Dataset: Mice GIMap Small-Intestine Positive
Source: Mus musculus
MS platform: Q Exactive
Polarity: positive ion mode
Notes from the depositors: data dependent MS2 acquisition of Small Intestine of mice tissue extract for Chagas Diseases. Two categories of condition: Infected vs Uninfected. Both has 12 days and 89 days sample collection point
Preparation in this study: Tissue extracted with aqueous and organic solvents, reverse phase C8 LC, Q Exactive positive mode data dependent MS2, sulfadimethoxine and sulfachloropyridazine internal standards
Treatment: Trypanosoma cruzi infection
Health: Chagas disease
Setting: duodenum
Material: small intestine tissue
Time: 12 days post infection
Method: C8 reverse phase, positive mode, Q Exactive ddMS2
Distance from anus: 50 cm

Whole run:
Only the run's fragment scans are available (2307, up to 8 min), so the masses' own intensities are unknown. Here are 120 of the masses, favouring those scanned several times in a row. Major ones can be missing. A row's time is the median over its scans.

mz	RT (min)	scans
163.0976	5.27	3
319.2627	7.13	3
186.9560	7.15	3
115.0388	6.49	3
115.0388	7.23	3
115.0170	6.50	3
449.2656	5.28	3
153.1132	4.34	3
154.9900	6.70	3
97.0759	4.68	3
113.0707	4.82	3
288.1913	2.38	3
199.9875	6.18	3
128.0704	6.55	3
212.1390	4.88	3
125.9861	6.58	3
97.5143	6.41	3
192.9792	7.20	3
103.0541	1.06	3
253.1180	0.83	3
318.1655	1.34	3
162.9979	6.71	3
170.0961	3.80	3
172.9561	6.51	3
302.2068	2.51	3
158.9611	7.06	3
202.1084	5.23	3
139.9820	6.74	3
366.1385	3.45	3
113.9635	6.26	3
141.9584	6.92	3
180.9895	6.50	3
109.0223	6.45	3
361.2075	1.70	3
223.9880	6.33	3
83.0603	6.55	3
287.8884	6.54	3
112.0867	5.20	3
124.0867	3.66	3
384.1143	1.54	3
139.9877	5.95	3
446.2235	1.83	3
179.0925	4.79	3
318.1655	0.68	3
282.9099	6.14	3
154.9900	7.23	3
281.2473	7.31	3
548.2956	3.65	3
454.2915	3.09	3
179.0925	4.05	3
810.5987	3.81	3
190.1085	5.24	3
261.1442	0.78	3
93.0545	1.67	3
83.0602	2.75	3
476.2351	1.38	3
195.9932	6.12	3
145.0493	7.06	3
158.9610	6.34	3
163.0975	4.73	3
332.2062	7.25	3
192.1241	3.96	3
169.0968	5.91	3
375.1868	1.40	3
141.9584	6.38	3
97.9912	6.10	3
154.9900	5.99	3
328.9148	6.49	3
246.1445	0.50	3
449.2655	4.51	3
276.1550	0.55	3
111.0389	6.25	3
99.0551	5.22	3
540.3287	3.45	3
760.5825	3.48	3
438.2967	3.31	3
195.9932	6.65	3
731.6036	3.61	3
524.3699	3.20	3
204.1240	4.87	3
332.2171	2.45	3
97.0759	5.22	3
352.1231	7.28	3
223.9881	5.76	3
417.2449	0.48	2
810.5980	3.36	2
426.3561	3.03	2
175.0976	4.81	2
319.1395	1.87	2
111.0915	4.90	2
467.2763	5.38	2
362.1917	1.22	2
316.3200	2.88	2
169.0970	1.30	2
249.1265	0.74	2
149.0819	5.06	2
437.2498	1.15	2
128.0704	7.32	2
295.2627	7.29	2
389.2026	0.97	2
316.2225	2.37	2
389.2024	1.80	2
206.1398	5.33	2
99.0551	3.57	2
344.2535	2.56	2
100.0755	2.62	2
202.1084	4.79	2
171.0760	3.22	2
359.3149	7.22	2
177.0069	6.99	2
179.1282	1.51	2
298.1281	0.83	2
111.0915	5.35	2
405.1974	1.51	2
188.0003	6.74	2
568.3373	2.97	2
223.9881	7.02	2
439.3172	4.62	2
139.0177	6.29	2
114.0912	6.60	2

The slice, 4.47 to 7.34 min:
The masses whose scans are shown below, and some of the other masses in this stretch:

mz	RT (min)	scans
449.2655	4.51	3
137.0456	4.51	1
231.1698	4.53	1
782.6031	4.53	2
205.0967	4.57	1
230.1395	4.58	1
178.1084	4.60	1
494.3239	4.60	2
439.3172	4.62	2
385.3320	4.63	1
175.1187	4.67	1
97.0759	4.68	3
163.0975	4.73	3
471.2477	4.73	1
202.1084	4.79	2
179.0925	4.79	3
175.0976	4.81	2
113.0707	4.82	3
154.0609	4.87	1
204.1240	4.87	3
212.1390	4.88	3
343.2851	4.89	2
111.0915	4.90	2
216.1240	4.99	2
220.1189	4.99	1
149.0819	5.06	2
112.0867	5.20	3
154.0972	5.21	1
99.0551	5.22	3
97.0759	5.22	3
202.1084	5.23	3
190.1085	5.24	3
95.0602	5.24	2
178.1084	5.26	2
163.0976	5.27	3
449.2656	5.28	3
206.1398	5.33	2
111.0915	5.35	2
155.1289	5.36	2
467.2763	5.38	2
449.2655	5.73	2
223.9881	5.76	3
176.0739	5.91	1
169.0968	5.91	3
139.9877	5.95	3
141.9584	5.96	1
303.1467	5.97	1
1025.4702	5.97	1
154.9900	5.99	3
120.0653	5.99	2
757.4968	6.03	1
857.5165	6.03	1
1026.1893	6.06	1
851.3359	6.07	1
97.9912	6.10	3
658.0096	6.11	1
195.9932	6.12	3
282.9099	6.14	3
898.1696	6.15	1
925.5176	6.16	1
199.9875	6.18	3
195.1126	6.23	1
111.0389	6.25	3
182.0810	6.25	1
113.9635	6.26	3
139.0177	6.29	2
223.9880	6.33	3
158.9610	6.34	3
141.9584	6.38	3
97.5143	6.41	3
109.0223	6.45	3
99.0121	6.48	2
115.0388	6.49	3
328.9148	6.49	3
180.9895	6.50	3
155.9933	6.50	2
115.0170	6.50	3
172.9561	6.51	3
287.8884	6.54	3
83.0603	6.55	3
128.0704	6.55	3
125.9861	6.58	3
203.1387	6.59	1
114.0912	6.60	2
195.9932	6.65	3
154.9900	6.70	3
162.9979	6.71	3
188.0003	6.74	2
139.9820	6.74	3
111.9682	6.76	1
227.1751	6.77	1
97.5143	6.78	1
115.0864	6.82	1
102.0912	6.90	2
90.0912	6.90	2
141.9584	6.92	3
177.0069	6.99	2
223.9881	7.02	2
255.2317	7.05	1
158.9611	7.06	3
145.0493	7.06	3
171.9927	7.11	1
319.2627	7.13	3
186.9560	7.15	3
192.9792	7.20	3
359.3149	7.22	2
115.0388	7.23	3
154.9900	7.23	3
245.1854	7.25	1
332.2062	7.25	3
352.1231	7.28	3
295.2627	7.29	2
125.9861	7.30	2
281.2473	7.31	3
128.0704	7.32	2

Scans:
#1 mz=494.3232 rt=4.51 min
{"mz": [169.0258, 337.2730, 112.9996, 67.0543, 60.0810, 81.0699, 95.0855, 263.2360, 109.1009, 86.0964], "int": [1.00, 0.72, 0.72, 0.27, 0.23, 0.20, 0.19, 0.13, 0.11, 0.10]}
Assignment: Ion formula C24H49NO7P+; adduct and structure open. Estimated probability 0.94. Likely class: Glycerophospholipids.
Fragment ions:
337.2730 = C21H37O3+
263.2360 = C18H31O+
169.0258 = C4H10O5P+
112.9996 = CH6O4P+
109.1009 = C8H13+
95.0855 = C7H11+
81.0699 = C6H9+
67.0543 = C5H7+

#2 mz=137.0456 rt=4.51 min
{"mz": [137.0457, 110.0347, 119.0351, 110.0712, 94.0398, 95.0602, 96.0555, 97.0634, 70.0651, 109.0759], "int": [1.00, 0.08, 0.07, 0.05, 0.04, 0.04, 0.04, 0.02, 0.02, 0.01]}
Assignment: Likely formula C5H4N4O ([M+H]+, ion C5H5N4O+). Estimated probability 0.97.
Fragment ions:
137.0457 = precursor
119.0351 = C5H3N4+ loss of H2O
110.0347 = C4H4N3O+ loss of HCN
94.0398 = C4H4N3+ loss of HNCO
Structure candidates for C5H4N4O [M+H]+, most likely first:
Hypoxanthine, Oc1ncnc2nc[nH]c12 (0.28)
Allopurinol, Oc1ncnc2n[nH]cc12 (0.10)
something else (0.62)

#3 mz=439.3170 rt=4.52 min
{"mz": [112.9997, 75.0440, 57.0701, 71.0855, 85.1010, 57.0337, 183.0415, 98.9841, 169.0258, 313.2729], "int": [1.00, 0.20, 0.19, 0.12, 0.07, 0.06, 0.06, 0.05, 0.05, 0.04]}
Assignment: [M+H]+ of C22H47O6P; a weak lead is mLPA(O-18:0), CCCCCCCCCCCCCCCCCCOCC(O)COP(=O)(O)OC or something close to it. Estimated probability 0.69. Likely class: Glycerophospholipids.
Fragment ions:
313.2729 = C19H37O3+
183.0415 = C5H12O5P+
169.0258 = C4H10O5P+
112.9997 = CH6O4P+
98.9841 = H4O4P+
85.1010 = C6H13+
75.0440 = C3H7O2+
71.0855 = C5H11+
57.0701 = C4H9+
57.0337 = C3H5O+

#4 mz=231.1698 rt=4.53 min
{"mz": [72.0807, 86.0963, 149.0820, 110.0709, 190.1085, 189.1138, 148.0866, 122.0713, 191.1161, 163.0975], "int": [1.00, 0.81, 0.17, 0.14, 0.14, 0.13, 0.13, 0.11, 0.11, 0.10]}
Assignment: Likely formula C11H22N2O3 ([M+H]+, ion C11H23N2O3+). Estimated probability 0.77. Likely class: Carboxylic acids and derivatives.
Fragment ions:
86.0963 = C5H12N+
72.0807 = C4H10N+
Structure candidates for C11H22N2O3 [M+H]+, most likely first:
Valylleucine, CC(C)CC(NC(=O)C(N)C(C)C)C(=O)O (0.15)
ValylIsoleucine, CCC(C)C(NC(=O)C(N)C(C)C)C(=O)O (0.04)
Leucylvaline, CC(C)CC(N)C(=O)NC(C(=O)O)C(C)C (0.04)
something else (0.77)

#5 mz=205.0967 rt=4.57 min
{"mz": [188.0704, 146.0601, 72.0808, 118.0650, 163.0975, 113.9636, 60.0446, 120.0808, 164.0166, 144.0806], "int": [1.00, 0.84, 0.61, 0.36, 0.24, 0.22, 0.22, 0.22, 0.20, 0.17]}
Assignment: Tentatively Tryptophan, NC(Cc1c[nH]c2ccccc12)C(=O)O (C11H12N2O2, [M+H]+). Estimated probability 0.65. Likely class: Indoles and derivatives.
Fragment ions:
188.0704 = C11H10NO2+ loss of NH3
146.0601 = C9H8NO+ loss of C2H5NO
144.0806 = C10H10N+ loss of CH3NO2
120.0808 = C8H10N+ loss of C3H3NO2
118.0650 = C8H8N+ loss of C3H5NO2
60.0446 = C2H6NO+
Structure candidates for C11H12N2O2 [M+H]+, most likely first:
Tryptophan, NC(Cc1c[nH]c2ccccc12)C(=O)O (0.65)
2-(1H-indol-3-ylmethylamino)acetic acid, O=C(O)CNCc1c[nH]c2ccccc12 (0.04)
something else (0.31)

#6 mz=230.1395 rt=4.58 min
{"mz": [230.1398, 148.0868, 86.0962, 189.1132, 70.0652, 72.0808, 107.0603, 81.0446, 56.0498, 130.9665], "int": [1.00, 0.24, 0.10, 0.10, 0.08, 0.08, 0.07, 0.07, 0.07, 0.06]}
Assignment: Ion formula C12H16N5+; adduct and structure open. Estimated probability 0.96.
Fragment ions:
230.1398 = precursor
189.1132 = C10H13N4+ loss of C2H3N
148.0868 = C8H10N3+ loss of C4H6N2
107.0603 = C6H7N2+
86.0962 = C5H12N+
81.0446 = C4H5N2+
72.0808 = C4H10N+
70.0652 = C4H8N+
56.0498 = C3H6N+

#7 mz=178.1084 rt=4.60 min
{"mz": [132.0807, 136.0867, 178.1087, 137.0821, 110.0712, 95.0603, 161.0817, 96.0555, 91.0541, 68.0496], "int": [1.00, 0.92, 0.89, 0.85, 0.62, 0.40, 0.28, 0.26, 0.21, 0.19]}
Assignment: Ion formula C8H12N5+; adduct and structure open. Estimated probability 1.00.
Fragment ions:
178.1087 = precursor
161.0817 = C8H9N4+ loss of NH3
137.0821 = C6H9N4+ loss of C2H3N
136.0867 = C7H10N3+ loss of CH2N2
110.0712 = C5H8N3+ loss of C3H4N2
96.0555 = C4H6N3+ loss of C4H6N2
95.0603 = C5H7N2+ loss of C3H5N3
68.0496 = C4H6N+

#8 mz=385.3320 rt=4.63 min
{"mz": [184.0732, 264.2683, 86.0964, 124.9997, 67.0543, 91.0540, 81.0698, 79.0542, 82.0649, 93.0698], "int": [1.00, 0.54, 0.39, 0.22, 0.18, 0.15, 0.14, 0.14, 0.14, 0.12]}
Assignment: Small ions: 93.0698 C7H9+, 91.0540 C7H7+, 86.0964 C5H12N+, 82.0649 C5H8N+, 81.0698 C6H9+, 79.0542 C6H7+, 67.0543 C5H7+. Formula: undetermined. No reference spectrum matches.

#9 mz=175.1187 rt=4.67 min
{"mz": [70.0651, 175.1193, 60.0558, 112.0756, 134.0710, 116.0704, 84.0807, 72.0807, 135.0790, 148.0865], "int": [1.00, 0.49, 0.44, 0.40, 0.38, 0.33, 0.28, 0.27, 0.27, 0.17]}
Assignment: Tentatively Arginine, NC(N)=NCCCC(N)C(=O)O (C6H14N4O2, [M+H]+). Estimated probability 0.65. Likely class: Carboxylic acids and derivatives.
Fragment ions:
175.1193 = precursor
116.0704 = C5H10NO2+ loss of CH5N3
84.0807 = C5H10N+ loss of CH5N3O2
72.0807 = C4H10N+
70.0651 = C4H8N+
Structure candidates for C6H14N4O2 [M+H]+, most likely first:
Arginine, NC(N)=NCCCC(N)C(=O)O (0.65)
something else (0.35)

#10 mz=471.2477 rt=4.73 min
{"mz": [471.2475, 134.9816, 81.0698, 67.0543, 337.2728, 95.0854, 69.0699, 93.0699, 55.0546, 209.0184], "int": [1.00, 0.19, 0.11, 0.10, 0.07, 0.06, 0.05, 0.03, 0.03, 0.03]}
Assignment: [M+Na]+ of C22H41O7P; a weak lead is CCCCCC=CCC=CCCCCCCCC(=O)OCC(O)COP(=O)(O)OC or something close to it. Estimated probability 0.57. Likely class: Glycerophospholipids.
Fragment ions:
471.2475 = precursor
337.2728 = C21H37O3+
209.0184 = C4H11NaO6P+
134.9816 = CH5NaO4P+
95.0854 = C7H11+
93.0699 = C7H9+
81.0698 = C6H9+
69.0699 = C5H9+
67.0543 = C5H7+
55.0546 = C4H7+

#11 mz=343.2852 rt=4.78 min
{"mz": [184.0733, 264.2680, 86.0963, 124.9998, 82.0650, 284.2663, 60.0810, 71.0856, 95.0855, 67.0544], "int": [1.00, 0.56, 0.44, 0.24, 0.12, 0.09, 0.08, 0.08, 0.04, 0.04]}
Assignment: Small ions: 86.0963 C5H12N+, 82.0650 C5H8N+, 71.0856 C5H11+, 60.0810 C3H10N+. Formula: undetermined. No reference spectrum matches.

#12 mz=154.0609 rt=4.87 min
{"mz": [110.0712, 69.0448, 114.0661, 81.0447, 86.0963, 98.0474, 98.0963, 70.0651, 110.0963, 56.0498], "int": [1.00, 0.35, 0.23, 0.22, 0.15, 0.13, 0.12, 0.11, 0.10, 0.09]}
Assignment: Ion formula C6H8N3O2+; adduct and structure open. Estimated probability 0.96.
Fragment ions:
110.0712 = C5H8N3+ loss of CO2
81.0447 = C4H5N2+ loss of C2H3NO2
70.0651 = C4H8N+ loss of C2N2O2
69.0448 = C3H5N2+ loss of C3H3NO2
56.0498 = C3H6N+ loss of C3H2N2O2

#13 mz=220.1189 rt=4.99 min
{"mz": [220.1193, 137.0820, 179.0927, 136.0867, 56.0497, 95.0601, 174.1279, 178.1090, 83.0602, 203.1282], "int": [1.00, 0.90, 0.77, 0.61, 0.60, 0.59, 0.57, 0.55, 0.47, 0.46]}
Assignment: Tentative composition C10H14N5O+. Estimated probability 0.69.
Fragment ions:
220.1193 = precursor
179.0927 = C8H11N4O+ loss of C2H3N
178.1090 = C8H12N5+ loss of C2H2O
137.0820 = C6H9N4+ loss of C4H5NO
136.0867 = C7H10N3+ loss of C3H4N2O
95.0601 = C5H7N2+
83.0602 = C4H7N2+
56.0497 = C3H6N+

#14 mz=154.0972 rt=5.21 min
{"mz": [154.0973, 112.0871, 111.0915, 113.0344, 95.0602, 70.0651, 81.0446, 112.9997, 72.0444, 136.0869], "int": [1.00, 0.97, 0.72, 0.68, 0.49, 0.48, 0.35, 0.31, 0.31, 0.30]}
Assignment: Likely formula C7H11N3O ([M+H]+, ion C7H12N3O+). Estimated probability 0.86.
Fragment ions:
154.0973 = precursor
136.0869 = C7H10N3+ loss of H2O
112.0871 = C5H10N3+ loss of C2H2O
111.0915 = C6H11N2+ loss of HNCO
95.0602 = C5H7N2+ loss of C2H5NO
81.0446 = C4H5N2+ loss of C3H7NO
72.0444 = C3H6NO+ loss of C4H6N2
70.0651 = C4H8N+ loss of C3H4N2O
Structure candidates for C7H11N3O [M+H]+, most likely first:
N-Acetylhistamine, CC(=O)NCCc1c[nH]cn1 (0.37)
something else (0.63)

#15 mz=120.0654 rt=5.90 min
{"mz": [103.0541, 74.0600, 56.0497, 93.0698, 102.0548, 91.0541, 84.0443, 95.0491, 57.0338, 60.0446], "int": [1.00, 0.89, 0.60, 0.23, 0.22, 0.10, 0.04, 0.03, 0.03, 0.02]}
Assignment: Likely formula C4H9NO3 ([M+H]+, ion C4H10NO3+). Estimated probability 0.98. Likely class: Carboxylic acids and derivatives.
Fragment ions:
102.0548 = C4H8NO2+ loss of H2O
84.0443 = C4H6NO+ loss of 2 H2O
74.0600 = C3H8NO+ loss of CH2O2
56.0497 = C3H6N+ loss of CH2O2 + H2O
Structure candidates for C4H9NO3 [M+H]+, most likely first:
threonine, CC(O)C(N)C(=O)O (0.30)
O=C(O)CNCCO (0.07)
something else (0.63)

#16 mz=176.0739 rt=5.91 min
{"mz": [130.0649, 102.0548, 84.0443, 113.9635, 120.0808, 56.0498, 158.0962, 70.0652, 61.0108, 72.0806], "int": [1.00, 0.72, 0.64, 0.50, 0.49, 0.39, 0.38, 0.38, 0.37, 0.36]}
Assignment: Tentative composition C7H14NO2S+.

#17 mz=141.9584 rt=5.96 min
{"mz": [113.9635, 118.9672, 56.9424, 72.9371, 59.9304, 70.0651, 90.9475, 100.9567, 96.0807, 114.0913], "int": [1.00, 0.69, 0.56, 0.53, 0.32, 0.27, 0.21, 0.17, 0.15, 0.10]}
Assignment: Reads as inorganic or metal-containing ion. Estimated probability 0.80.

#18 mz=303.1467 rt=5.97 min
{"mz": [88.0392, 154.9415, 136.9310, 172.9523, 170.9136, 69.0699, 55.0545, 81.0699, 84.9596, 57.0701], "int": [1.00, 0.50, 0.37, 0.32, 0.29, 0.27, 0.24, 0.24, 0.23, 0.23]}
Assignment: Small ions: 88.0392 C3H6NO2+, 81.0699 C6H9+, 69.0699 C5H9+, 57.0701 C4H9+, 55.0545 C4H7+. Formula: undetermined. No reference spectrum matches.

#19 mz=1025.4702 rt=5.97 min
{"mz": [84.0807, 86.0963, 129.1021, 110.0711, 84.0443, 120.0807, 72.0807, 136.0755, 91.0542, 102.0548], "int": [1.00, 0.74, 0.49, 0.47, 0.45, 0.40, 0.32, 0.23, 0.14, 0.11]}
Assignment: Small ions: 136.0755 C8H10NO+, 129.1021 C6H13N2O+, 120.0807 C8H10N+, 110.0711 C5H8N3+, 102.0548 C4H8NO2+, 91.0542 C7H7+, 86.0963 C5H12N+, 84.0807 C5H10N+, 84.0443 C4H6NO+, 72.0807 C4H10N+. Formula: undetermined. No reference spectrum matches.

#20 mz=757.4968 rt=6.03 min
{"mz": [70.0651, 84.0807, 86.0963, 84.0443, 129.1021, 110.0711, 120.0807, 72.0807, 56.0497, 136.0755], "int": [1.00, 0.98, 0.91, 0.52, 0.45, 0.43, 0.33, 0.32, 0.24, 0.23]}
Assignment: Small ions: 136.0755 C8H10NO+, 129.1021 C6H13N2O+, 120.0807 C8H10N+, 110.0711 C5H8N3+, 86.0963 C5H12N+, 84.0807 C5H10N+, 84.0443 C4H6NO+, 72.0807 C4H10N+, 70.0651 C4H8N+, 56.0497 C3H6N+. Formula: undetermined. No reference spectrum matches.

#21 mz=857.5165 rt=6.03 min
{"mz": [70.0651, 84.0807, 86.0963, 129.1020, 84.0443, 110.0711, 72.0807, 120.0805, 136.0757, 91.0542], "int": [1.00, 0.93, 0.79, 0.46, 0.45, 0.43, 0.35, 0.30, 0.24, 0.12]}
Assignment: Small ions: 136.0757 C8H10NO+, 129.1020 C6H13N2O+, 120.0805 C8H10N+, 110.0711 C5H8N3+, 91.0542 C7H7+, 86.0963 C5H12N+, 84.0807 C5H10N+, 84.0443 C4H6NO+, 72.0807 C4H10N+, 70.0651 C4H8N+. Formula: undetermined. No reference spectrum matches.

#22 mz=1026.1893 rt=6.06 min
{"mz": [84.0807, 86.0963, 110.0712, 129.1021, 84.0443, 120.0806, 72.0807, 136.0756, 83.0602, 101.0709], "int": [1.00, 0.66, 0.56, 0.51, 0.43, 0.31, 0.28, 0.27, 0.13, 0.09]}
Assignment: Small ions: 136.0756 C8H10NO+, 129.1021 C6H13N2O+, 120.0806 C8H10N+, 110.0712 C5H8N3+, 101.0709 C4H9N2O+, 86.0963 C5H12N+, 84.0807 C5H10N+, 84.0443 C4H6NO+, 83.0602 C4H7N2+, 72.0807 C4H10N+. Formula: undetermined. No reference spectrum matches.

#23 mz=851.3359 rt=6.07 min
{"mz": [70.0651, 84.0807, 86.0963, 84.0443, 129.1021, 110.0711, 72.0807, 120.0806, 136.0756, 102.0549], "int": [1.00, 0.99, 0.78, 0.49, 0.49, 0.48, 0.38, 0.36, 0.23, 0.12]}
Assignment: Small ions: 136.0756 C8H10NO+, 129.1021 C6H13N2O+, 120.0806 C8H10N+, 110.0711 C5H8N3+, 102.0549 C4H8NO2+, 86.0963 C5H12N+, 84.0807 C5H10N+, 84.0443 C4H6NO+, 72.0807 C4H10N+, 70.0651 C4H8N+. Formula: undetermined. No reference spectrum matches.

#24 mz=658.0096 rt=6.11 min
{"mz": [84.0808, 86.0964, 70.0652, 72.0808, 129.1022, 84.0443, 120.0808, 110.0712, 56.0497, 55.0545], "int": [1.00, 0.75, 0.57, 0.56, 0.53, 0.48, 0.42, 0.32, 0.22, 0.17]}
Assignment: Small ions: 129.1022 C6H13N2O+, 120.0808 C8H10N+, 110.0712 C5H8N3+, 86.0964 C5H12N+, 84.0808 C5H10N+, 84.0443 C4H6NO+, 72.0808 C4H10N+, 70.0652 C4H8N+, 56.0497 C3H6N+, 55.0545 C4H7+. Formula: undetermined. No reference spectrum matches.

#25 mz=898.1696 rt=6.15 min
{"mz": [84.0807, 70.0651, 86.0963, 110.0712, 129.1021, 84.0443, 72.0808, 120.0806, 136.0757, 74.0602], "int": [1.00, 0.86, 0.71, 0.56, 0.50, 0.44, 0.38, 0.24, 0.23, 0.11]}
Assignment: Small ions: 136.0757 C8H10NO+, 129.1021 C6H13N2O+, 120.0806 C8H10N+, 110.0712 C5H8N3+, 86.0963 C5H12N+, 84.0807 C5H10N+, 84.0443 C4H6NO+, 74.0602 C3H8NO+, 72.0808 C4H10N+, 70.0651 C4H8N+. Formula: undetermined. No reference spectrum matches.

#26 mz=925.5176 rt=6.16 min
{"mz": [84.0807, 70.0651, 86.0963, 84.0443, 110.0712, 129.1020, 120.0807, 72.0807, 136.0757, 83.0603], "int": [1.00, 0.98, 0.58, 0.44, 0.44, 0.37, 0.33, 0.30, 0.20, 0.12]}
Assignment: Small ions: 136.0757 C8H10NO+, 129.1020 C6H13N2O+, 120.0807 C8H10N+, 110.0712 C5H8N3+, 86.0963 C5H12N+, 84.0807 C5H10N+, 84.0443 C4H6NO+, 83.0603 C4H7N2+, 72.0807 C4H10N+, 70.0651 C4H8N+. Formula: undetermined. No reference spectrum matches.

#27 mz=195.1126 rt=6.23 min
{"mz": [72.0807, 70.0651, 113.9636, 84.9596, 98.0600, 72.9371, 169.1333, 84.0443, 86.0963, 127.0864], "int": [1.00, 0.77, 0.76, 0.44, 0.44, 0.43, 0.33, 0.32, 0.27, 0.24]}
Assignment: Likely formula C10H14N2O2 ([M+H]+, ion C10H15N2O2+). Estimated probability 0.77.
Fragment ions:
127.0864 = C6H11N2O+ loss of C4H4O
98.0600 = C5H8NO+ loss of C5H7NO
86.0963 = C5H12N+
84.0443 = C4H6NO+
72.0807 = C4H10N+
70.0651 = C4H8N+

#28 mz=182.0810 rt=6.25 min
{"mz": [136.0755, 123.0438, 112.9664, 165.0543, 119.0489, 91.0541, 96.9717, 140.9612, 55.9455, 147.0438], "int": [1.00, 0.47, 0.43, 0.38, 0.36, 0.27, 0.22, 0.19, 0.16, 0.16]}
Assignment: Likely Tyrosine, NC(Cc1ccc(O)cc1)C(=O)O (C9H11NO3, [M+H]+). Estimated probability 0.79. Likely class: Carboxylic acids and derivatives.
Fragment ions:
165.0543 = C9H9O3+ loss of NH3
147.0438 = C9H7O2+ loss of H2O + NH3
136.0755 = C8H10NO+ tyrosine immonium
123.0438 = C7H7O2+ loss of C2H5NO
119.0489 = C8H7O+ loss of CH5NO2
91.0541 = C7H7+ benzyl/tropylium
Structure candidates for C9H11NO3 [M+H]+, most likely first:
Tyrosine, NC(Cc1ccc(O)cc1)C(=O)O (0.79)
something else (0.21)

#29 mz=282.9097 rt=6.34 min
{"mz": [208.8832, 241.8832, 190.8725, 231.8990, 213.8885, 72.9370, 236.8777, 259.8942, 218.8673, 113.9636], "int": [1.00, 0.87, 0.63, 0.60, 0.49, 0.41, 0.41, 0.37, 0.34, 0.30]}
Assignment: Reads as inorganic or metal-containing ion. Estimated probability 0.80.

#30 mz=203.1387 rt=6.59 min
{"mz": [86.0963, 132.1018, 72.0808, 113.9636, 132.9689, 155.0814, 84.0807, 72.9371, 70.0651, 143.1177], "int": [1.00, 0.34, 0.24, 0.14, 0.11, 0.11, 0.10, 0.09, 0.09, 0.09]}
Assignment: Likely formula C9H18N2O3 ([M+H]+, ion C9H19N2O3+). Estimated probability 0.80. Likely class: Carboxylic acids and derivatives.
Fragment ions:
155.0814 = C7H11N2O2+
143.1177 = C7H15N2O+ loss of C2H4O2
132.1018 = C6H14NO2+ loss of C3H5NO
86.0963 = C5H12N+
84.0807 = C5H10N+
72.0808 = C4H10N+
70.0651 = C4H8N+
Structure candidates for C9H18N2O3 [M+H]+, most likely first:
Ala-Ile, CCC(C)C(NC(=O)C(C)N)C(=O)O (0.15)
Leu-ala, CC(C)CC(N)C(=O)NC(C)C(=O)O (0.04)
Ala-Leu, CC(C)CC(NC(=O)C(C)N)C(=O)O (0.04)
something else (0.77)

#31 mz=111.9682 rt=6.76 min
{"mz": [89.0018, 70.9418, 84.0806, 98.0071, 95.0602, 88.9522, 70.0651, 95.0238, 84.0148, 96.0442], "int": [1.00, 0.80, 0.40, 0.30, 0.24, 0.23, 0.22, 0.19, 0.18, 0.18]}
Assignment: Formula: undetermined. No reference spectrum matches.

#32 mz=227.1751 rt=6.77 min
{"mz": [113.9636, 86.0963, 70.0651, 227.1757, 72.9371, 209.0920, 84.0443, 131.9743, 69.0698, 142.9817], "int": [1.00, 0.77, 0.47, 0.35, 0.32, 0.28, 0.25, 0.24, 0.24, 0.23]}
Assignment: Ion formula C12H23N2O2+; adduct and structure open. Another ion of the same compound would help confirm this.

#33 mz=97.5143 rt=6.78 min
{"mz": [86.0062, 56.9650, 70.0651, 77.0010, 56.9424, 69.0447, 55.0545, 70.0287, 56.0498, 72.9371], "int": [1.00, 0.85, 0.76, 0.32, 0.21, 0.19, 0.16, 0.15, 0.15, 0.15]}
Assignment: Formula: undetermined. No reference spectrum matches.

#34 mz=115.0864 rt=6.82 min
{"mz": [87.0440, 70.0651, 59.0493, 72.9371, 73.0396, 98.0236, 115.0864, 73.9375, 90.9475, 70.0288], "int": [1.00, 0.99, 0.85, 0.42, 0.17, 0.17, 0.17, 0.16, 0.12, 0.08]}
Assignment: Likely formula C5H10N2O ([M+H]+, ion C5H11N2O+). Estimated probability 0.84. Likely class: Carboxylic acids and derivatives.
Fragment ions:
115.0864 = precursor
73.0396 = C2H5N2O+ loss of C3H6
70.0651 = C4H8N+ loss of CH3NO
70.0288 = C3H4NO+ loss of C2H7N
59.0493 = C3H7O+ loss of C2H4N2
Structure candidates, most likely first:
3-aminopiperidin-2-one, NC1CCCNC1=O as [M+H]+ (0.16)
prolinamide, NC(=O)C1CCCN1 as [M+H]+ (0.07)
3-amino-5-methylpyrrolidin-2-one, CC1CC(N)C(=O)N1 as [M+H]+ (0.07)
Ornithine, NCCCC(N)C(=O)O as [M+H-H2O]+ (0.06)
something else (0.64)

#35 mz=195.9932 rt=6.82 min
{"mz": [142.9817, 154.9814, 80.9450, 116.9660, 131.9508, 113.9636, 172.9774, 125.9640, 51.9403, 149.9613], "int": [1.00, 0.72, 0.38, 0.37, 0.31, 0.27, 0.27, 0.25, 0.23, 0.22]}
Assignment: Reads as inorganic or metal-containing ion. Estimated probability 0.80.

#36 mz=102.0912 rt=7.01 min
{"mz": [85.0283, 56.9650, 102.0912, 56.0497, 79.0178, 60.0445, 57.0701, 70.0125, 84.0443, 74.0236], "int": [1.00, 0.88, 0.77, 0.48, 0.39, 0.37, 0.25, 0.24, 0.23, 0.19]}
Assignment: Ion formula C5H12NO+; adduct and structure open. Much of the strong signal is not assigned to this ion.

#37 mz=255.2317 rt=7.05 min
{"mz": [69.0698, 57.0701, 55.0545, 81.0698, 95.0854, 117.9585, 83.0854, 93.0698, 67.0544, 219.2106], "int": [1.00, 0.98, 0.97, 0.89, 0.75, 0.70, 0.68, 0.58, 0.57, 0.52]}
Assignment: Mass differences fit 2 H2O to 219.2106. Small ions: 95.0854 C7H11+, 83.0854 C6H11+, 81.0698 C6H9+, 69.0698 C5H9+, 67.0544 C5H7+, 57.0701 C4H9+, 55.0545 C4H7+. Formula: undetermined. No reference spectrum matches.

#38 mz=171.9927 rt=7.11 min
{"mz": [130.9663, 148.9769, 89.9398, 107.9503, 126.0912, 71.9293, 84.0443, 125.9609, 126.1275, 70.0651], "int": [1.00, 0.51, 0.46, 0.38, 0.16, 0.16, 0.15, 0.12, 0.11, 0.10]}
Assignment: Probably not a sample metabolite as such: iron adduct ion, FeC4H8N2O2+. A better scan would help confirm this. Estimated probability 0.88.

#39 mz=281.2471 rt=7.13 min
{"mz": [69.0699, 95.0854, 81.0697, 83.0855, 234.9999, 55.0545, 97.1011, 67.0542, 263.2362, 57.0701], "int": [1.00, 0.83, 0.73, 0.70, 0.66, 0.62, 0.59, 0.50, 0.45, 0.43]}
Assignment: Mass differences fit H2O to 263.2362. Small ions: 97.1011 C7H13+, 95.0854 C7H11+, 83.0855 C6H11+, 81.0697 C6H9+, 69.0699 C5H9+, 67.0542 C5H7+, 57.0701 C4H9+, 55.0545 C4H7+. Formula: undetermined. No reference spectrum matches.

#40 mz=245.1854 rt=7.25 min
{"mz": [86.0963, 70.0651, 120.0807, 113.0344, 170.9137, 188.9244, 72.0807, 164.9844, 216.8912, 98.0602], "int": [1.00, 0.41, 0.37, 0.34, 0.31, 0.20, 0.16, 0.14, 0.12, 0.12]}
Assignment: [M+H]+ of C12H24N2O3; a weak lead is H-Leu-Ile-OH, CCC(C)C(NC(=O)C(N)CC(C)C)C(=O)O or something close to it. Estimated probability 0.54. Likely class: Carboxylic acids and derivatives.
Fragment ions:
120.0807 = C8H10N+
113.0344 = C4H5N2O2+
98.0602 = C5H8NO+
86.0963 = C5H12N+
72.0807 = C4H10N+
70.0651 = C4H8N+

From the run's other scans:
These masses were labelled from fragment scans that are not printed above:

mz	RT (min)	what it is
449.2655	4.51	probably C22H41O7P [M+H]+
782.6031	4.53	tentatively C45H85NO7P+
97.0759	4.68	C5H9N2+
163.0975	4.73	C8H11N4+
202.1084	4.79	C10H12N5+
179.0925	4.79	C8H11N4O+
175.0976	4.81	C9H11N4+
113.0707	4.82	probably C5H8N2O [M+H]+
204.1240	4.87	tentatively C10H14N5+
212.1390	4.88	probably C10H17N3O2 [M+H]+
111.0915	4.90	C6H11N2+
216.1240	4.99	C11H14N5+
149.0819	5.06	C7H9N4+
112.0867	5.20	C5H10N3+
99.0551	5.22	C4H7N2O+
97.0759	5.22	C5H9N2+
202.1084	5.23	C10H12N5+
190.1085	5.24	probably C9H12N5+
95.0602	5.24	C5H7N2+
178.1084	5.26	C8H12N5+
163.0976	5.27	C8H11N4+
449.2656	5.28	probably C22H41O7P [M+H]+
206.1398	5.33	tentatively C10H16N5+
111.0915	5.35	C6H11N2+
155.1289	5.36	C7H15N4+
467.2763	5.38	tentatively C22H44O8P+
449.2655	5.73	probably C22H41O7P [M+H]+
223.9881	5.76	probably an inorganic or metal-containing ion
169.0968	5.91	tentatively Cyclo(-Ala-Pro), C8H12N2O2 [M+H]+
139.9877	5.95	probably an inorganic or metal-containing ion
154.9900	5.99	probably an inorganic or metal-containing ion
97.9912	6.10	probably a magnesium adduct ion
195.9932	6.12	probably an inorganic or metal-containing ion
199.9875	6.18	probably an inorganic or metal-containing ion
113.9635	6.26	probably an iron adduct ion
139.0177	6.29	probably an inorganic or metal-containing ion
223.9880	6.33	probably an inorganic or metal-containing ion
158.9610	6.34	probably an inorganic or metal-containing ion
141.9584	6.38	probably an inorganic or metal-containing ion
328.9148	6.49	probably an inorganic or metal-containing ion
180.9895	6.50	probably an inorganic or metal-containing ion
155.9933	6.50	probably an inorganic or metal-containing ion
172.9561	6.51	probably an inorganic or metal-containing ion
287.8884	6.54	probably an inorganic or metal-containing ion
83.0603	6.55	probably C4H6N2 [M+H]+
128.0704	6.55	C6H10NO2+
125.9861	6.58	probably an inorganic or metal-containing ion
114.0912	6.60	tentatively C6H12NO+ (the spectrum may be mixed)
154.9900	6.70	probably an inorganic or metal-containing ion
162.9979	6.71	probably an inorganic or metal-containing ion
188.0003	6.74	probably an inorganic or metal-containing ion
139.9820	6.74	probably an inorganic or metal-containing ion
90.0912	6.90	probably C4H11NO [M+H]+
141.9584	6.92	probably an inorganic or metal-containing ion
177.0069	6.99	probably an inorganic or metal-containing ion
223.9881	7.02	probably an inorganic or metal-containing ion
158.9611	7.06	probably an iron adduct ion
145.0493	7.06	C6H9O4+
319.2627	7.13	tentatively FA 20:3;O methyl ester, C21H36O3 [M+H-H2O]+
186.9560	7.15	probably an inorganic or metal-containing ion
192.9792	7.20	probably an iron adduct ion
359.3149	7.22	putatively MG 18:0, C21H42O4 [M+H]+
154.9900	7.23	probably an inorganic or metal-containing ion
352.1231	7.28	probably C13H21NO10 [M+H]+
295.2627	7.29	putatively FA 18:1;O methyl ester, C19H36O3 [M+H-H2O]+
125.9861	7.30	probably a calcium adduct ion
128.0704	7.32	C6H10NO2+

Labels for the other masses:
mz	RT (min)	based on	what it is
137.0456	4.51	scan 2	probably C5H4N4O [M+H]+
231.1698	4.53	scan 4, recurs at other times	probably C11H22N2O3 [M+H]+ (perhaps background, or a peak's tail)
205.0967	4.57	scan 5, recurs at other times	tentatively Tryptophan, C11H12N2O2 [M+H]+ (perhaps background, or a peak's tail)
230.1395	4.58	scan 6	C12H16N5+
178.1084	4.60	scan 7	C8H12N5+
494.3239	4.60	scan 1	C24H49NO7P+
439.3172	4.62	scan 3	tentatively mLPA(O-18:0) or an isomer, C22H47O6P [M+H]+
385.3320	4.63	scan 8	unknown
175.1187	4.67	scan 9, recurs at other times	tentatively Arginine, C6H14N4O2 [M+H]+ (perhaps background, or a peak's tail)
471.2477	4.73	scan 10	tentatively CCCCCC=CCC=CCCCCCCCC(=O)OCC(O)COP(=O)(O)OC or an isomer, C22H41O7P [M+Na]+
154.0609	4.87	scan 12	C6H8N3O2+
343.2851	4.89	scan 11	unknown
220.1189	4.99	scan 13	tentatively C10H14N5O+
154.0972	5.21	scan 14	probably C7H11N3O [M+H]+
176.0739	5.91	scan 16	tentatively C7H14NO2S+
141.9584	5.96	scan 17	probably an inorganic or metal-containing ion
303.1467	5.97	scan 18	unknown
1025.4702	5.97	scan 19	unknown
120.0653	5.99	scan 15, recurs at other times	probably C4H9NO3 [M+H]+ (perhaps background, or a peak's tail)
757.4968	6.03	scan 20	unknown
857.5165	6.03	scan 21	unknown
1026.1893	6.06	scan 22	unknown
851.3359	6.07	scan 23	unknown
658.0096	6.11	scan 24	unknown
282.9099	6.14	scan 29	probably an inorganic or metal-containing ion
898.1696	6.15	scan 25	unknown
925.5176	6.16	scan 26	unknown
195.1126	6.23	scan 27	probably C10H14N2O2 [M+H]+
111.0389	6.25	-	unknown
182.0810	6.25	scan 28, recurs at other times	likely Tyrosine, C9H11NO3 [M+H]+ (perhaps background, or a peak's tail)
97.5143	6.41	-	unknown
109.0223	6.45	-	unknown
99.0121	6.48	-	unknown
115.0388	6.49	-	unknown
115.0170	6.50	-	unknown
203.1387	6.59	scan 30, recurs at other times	probably C9H18N2O3 [M+H]+ (perhaps background, or a peak's tail)
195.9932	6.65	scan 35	probably an inorganic or metal-containing ion
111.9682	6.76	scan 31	unknown
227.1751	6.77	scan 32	probably C12H23N2O2+
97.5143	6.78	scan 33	unknown
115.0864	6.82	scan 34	probably C5H10N2O [M+H]+
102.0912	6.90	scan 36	probably C5H12NO+ (the spectrum may be mixed)
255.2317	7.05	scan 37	unknown
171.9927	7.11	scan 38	probably an iron adduct ion
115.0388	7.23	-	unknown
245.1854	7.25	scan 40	tentatively H-Leu-Ile-OH or an isomer, C12H24N2O3 [M+H]+
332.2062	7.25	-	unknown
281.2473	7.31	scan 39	unknown